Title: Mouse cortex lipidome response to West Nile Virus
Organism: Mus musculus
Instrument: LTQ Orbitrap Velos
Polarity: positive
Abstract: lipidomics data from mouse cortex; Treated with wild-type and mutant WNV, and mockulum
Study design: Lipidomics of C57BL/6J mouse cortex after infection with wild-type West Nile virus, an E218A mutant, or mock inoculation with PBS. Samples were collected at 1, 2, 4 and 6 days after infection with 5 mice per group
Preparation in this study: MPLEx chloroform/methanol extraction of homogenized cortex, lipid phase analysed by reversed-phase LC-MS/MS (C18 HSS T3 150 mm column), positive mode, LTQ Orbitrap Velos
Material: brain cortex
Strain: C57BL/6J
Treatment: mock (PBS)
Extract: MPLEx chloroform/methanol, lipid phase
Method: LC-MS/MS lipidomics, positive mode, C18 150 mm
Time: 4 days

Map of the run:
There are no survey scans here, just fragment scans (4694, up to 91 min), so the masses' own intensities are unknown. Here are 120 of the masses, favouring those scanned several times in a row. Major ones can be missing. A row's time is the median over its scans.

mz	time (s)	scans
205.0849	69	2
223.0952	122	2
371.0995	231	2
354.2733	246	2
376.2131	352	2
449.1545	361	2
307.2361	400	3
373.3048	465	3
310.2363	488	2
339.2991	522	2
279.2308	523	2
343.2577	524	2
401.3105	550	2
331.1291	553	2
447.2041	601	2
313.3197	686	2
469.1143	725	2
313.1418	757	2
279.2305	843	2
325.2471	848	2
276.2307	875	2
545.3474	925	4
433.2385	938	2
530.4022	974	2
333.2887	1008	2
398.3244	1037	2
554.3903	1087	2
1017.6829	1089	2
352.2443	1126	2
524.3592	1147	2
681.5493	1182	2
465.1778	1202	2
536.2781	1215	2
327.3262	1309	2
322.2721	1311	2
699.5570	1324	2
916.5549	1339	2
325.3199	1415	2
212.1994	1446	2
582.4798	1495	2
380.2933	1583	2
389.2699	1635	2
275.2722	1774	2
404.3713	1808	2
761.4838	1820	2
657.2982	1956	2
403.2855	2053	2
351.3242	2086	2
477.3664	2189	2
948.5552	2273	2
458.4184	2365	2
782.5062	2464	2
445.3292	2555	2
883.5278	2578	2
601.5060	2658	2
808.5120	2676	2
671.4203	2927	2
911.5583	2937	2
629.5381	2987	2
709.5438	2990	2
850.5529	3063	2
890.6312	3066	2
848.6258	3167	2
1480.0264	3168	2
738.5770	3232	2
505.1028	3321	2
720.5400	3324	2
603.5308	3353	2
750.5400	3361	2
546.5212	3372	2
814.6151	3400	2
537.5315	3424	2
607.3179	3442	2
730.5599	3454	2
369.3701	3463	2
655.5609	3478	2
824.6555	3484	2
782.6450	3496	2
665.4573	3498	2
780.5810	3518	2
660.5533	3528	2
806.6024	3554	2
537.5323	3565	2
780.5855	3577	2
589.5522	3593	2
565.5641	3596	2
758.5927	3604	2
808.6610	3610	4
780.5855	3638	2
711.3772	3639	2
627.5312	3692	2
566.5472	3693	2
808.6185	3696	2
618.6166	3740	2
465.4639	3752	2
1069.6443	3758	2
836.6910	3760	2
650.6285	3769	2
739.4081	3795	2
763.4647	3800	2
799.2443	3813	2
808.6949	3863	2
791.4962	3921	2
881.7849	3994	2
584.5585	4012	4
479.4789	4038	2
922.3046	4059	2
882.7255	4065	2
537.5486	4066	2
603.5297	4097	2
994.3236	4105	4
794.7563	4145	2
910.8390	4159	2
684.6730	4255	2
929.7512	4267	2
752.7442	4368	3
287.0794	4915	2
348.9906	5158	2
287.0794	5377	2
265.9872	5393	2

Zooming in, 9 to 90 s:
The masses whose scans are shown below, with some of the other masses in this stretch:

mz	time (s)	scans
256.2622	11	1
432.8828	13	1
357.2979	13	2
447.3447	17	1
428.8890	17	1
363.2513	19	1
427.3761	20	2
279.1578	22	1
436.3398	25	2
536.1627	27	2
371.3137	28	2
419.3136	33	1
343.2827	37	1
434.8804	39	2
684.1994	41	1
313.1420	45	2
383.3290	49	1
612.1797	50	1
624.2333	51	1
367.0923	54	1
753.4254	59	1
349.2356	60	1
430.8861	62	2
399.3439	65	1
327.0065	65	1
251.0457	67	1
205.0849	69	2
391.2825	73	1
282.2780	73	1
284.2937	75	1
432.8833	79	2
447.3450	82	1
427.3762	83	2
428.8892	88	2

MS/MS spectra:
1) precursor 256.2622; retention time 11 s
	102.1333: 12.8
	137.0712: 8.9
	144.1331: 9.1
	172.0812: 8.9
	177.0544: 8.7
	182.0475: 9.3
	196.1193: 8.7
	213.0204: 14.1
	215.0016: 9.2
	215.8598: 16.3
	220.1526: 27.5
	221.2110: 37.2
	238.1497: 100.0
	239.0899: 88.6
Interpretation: Tentative composition C16H34NO+. Much of the strong signal is not assigned to this ion.

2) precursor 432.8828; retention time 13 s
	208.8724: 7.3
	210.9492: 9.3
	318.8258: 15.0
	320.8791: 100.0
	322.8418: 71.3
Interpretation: Reads as inorganic or metal-containing ion.

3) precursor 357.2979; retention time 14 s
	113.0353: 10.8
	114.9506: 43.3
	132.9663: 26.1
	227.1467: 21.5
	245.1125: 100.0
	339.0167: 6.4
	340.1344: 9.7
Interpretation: Tentative composition C21H41O4+. This scan alone may not settle the call. Much of the strong signal is not assigned to this ion.

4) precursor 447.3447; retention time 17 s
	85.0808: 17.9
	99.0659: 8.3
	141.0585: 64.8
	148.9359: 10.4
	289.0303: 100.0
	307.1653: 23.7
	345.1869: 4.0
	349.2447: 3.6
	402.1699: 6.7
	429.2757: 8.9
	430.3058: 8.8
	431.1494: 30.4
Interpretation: Tentative composition C28H47O4+. Another ion of the same compound would help confirm this. Much of the strong signal is not assigned to this ion.

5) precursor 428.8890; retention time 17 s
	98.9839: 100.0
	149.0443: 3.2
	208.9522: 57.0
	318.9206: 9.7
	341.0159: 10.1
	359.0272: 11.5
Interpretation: [M+H]+ of C9H15Cl6O4P; probably Tris(1,3-dichloro-2-propyl) phosphate, O=P(OC(CCl)CCl)(OC(CCl)CCl)OC(CCl)CCl or a near isomer.
Annotated peaks:
  m/z 208.9522 C3H8Cl2O4P+
Possible structures for C9H15Cl6O4P [M+H]+ (probability):
  Tris(1,3-dichloro-2-propyl) phosphate, O=P(OC(CCl)CCl)(OC(CCl)CCl)OC(CCl)CCl 0.40
  something else 0.60

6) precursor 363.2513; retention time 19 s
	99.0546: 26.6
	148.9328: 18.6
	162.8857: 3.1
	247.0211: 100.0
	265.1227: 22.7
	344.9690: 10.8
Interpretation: Tentative composition C22H35O4+. This scan alone may not settle the call. Much of the strong signal is not assigned to this ion.

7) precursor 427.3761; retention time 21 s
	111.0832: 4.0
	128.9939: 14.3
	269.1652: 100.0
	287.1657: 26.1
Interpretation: The ion is C26H51O4+. This scan alone may not settle the call. Much of the strong signal is not assigned to this ion.

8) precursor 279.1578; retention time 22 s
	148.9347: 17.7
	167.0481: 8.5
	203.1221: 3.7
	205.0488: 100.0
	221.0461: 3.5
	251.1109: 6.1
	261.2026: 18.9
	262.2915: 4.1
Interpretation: The ion is C16H23O4+. This scan alone may not settle the call. Much of the strong signal is not assigned to this ion.

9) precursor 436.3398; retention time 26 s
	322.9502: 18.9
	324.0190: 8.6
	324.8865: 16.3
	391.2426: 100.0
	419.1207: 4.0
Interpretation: Tentative composition C26H46NO4+. Much of the strong signal is not assigned to this ion.

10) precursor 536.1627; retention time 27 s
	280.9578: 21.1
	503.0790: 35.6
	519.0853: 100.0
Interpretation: Reads as siloxane background ion. This scan alone may not settle the call.

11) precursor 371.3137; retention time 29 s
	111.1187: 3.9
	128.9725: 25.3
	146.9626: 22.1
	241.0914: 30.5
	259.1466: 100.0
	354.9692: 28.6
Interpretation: The ion is C22H43O4+. This scan alone may not settle the call. Much of the strong signal is not assigned to this ion.

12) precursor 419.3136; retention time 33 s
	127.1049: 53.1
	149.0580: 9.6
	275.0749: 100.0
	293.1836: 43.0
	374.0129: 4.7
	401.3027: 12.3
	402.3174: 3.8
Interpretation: Tentative composition C26H43O4+. This scan alone may not settle the call. Much of the strong signal is not assigned to this ion.

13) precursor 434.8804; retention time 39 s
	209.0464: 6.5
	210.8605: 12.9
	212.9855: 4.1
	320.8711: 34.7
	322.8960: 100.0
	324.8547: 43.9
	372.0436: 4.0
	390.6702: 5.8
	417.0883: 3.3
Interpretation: Reads as inorganic or metal-containing ion. This scan alone may not settle the call.

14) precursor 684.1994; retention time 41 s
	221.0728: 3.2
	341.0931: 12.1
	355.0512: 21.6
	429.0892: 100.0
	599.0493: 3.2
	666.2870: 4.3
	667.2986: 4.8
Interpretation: Reads as siloxane background ion. This scan alone may not settle the call.

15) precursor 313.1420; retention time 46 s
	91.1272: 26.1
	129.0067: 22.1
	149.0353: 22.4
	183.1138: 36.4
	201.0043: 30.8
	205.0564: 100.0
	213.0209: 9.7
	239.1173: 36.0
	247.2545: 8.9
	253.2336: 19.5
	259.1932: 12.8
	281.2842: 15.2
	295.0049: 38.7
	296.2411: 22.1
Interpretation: Tentative composition C19H21O4+. This scan alone may not settle the call. Much of the strong signal is not assigned to this ion.

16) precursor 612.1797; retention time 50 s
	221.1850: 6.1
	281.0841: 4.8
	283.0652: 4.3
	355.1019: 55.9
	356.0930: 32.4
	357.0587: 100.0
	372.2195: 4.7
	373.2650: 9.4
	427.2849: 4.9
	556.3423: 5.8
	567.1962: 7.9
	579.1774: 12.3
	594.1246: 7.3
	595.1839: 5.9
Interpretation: Reads as siloxane background ion. This scan alone may not settle the call.

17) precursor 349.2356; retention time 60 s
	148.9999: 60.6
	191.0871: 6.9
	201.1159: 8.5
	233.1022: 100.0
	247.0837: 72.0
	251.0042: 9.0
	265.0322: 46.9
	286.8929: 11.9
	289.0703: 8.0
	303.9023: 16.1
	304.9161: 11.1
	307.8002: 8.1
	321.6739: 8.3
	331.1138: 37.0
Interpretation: Tentative composition C21H33O4+. This scan alone may not settle the call. Much of the strong signal is not assigned to this ion.

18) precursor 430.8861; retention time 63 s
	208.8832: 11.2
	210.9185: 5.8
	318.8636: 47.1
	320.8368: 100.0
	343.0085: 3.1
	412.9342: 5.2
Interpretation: Reads as inorganic or metal-containing ion.

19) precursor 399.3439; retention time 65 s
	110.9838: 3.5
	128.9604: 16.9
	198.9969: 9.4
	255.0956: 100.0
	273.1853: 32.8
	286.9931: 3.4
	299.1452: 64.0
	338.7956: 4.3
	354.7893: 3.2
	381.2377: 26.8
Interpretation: Tentative composition C24H47O4+. This scan alone may not settle the call. Much of the strong signal is not assigned to this ion.

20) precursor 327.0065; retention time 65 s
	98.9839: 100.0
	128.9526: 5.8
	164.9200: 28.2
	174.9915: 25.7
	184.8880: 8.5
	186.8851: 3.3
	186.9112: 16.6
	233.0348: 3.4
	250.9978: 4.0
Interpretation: Tentative composition C9H19Cl3O4P+.
Possible structures for C9H18Cl3O4P [M+H]+ (probability):
  Tris(1-chloro-2-propyl)phosphate, CC(CCl)OP(=O)(OC(C)CCl)OC(C)CCl 0.20
  something else 0.80

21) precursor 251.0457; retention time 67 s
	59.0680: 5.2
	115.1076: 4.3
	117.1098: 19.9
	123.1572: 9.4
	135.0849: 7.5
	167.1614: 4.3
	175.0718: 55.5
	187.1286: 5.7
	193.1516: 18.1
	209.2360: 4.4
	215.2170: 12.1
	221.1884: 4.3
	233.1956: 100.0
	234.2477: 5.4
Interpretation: Reads as inorganic or metal-containing ion. This scan alone may not settle the call.

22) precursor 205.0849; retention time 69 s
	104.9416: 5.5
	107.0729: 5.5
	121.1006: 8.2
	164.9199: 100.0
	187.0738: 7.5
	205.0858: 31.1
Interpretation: Reads as inorganic or metal-containing ion. This scan alone may not settle the call.

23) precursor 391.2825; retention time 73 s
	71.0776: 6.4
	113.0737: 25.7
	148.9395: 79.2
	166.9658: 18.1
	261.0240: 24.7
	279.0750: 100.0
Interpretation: Tentative composition C24H39O4+. This scan alone may not settle the call. Much of the strong signal is not assigned to this ion.

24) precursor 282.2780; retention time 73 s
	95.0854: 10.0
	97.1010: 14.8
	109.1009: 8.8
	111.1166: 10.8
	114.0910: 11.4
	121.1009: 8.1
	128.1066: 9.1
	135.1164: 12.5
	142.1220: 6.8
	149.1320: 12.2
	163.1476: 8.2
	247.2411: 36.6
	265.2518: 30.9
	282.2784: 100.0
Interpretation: A weak lead: FA 18:1 amide, C18H35NO, [M+H]+.
Annotated peaks:
  m/z 95.0854 C7H11+
  m/z 97.1010 C7H13+
  m/z 109.1009 C8H13+
  m/z 111.1166 C8H15+
  m/z 114.0910 C6H12NO+
  m/z 121.1009 C9H13+
  m/z 128.1066 C7H14NO+
  m/z 135.1164 C10H15+
  m/z 142.1220 C8H16NO+
  m/z 149.1320 C11H17+
  m/z 247.2411 C18H31+
  m/z 265.2518 C18H33O+
  m/z 282.2784 C18H36NO+ (precursor)

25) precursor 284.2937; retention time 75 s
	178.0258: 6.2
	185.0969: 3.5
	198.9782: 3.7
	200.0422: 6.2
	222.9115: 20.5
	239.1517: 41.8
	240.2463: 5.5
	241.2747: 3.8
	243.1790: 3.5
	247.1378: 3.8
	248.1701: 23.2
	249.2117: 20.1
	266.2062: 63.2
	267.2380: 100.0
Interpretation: Tentative composition C18H38NO+. Much of the strong signal is not assigned to this ion.

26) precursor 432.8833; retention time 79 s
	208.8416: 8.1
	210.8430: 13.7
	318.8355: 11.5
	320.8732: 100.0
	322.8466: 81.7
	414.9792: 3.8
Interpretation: Reads as inorganic or metal-containing ion. This scan alone may not settle the call.

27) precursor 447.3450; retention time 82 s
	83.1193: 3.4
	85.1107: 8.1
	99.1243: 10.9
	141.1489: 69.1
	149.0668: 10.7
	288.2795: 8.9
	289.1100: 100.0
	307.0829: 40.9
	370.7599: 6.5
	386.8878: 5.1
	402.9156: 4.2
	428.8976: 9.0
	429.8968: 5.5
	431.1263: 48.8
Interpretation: Tentative composition C28H47O4+. This scan alone may not settle the call. Much of the strong signal is not assigned to this ion.

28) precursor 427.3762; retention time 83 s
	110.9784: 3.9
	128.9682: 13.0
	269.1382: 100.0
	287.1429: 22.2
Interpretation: The ion is C26H51O4+. This scan alone may not settle the call. Much of the strong signal is not assigned to this ion.

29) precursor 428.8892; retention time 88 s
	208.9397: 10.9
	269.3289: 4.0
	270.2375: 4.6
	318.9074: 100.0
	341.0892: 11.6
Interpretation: Reads as inorganic or metal-containing ion.

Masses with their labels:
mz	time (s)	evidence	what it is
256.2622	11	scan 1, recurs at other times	tentatively C16H34NO+ (the spectrum may be mixed) (perhaps background, or a peak's tail)
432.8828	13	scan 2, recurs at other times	probably an inorganic or metal-containing ion (perhaps background, or a peak's tail)
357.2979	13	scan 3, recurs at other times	tentatively C21H41O4+ (the spectrum may be mixed) (perhaps background, or a peak's tail)
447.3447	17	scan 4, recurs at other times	tentatively C28H47O4+ (the spectrum may be mixed) (perhaps background, or a peak's tail)
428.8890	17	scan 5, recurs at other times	likely Tris(1,3-dichloro-2-propyl) phosphate or an isomer, C9H15Cl6O4P [M+H]+, usually a lab contaminant (perhaps background, or a peak's tail)
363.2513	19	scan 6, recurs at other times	tentatively C22H35O4+ (the spectrum may be mixed) (perhaps background, or a peak's tail)
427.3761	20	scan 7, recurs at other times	probably C26H51O4+ (the spectrum may be mixed) (perhaps background, or a peak's tail)
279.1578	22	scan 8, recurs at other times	probably C16H23O4+ (the spectrum may be mixed) (perhaps background, or a peak's tail)
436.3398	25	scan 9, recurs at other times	tentatively C26H46NO4+ (the spectrum may be mixed) (perhaps background, or a peak's tail)
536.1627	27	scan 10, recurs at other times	probably a siloxane background ion (perhaps background, or a peak's tail)
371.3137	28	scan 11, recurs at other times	probably C22H43O4+ (the spectrum may be mixed) (perhaps background, or a peak's tail)
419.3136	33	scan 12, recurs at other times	tentatively C26H43O4+ (the spectrum may be mixed) (perhaps background, or a peak's tail)
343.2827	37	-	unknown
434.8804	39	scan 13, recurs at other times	probably an inorganic or metal-containing ion (perhaps background, or a peak's tail)
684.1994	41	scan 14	probably a siloxane background ion
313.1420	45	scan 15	tentatively C19H21O4+ (the spectrum may be mixed)
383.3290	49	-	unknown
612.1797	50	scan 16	probably a siloxane background ion
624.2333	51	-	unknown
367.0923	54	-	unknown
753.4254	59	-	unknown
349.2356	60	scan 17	tentatively C21H33O4+ (the spectrum may be mixed)
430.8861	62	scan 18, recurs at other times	probably an inorganic or metal-containing ion (perhaps background, or a peak's tail)
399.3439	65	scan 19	tentatively C24H47O4+ (the spectrum may be mixed)
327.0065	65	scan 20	tentatively C9H19Cl3O4P+
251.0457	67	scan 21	probably an inorganic or metal-containing ion
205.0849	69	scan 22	probably an inorganic or metal-containing ion
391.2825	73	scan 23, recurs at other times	tentatively C24H39O4+ (the spectrum may be mixed) (perhaps background, or a peak's tail)
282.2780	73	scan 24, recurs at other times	tentatively FA 18:1 amide, C18H35NO [M+H]+, usually a lab contaminant (perhaps background, or a peak's tail)
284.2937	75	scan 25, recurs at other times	tentatively C18H38NO+ (the spectrum may be mixed) (perhaps background, or a peak's tail)
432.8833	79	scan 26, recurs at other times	probably an inorganic or metal-containing ion (perhaps background, or a peak's tail)
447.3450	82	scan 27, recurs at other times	tentatively C28H47O4+ (the spectrum may be mixed) (perhaps background, or a peak's tail)
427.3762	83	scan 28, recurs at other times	probably C26H51O4+ (the spectrum may be mixed) (perhaps background, or a peak's tail)
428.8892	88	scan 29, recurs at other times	probably an inorganic or metal-containing ion (perhaps background, or a peak's tail)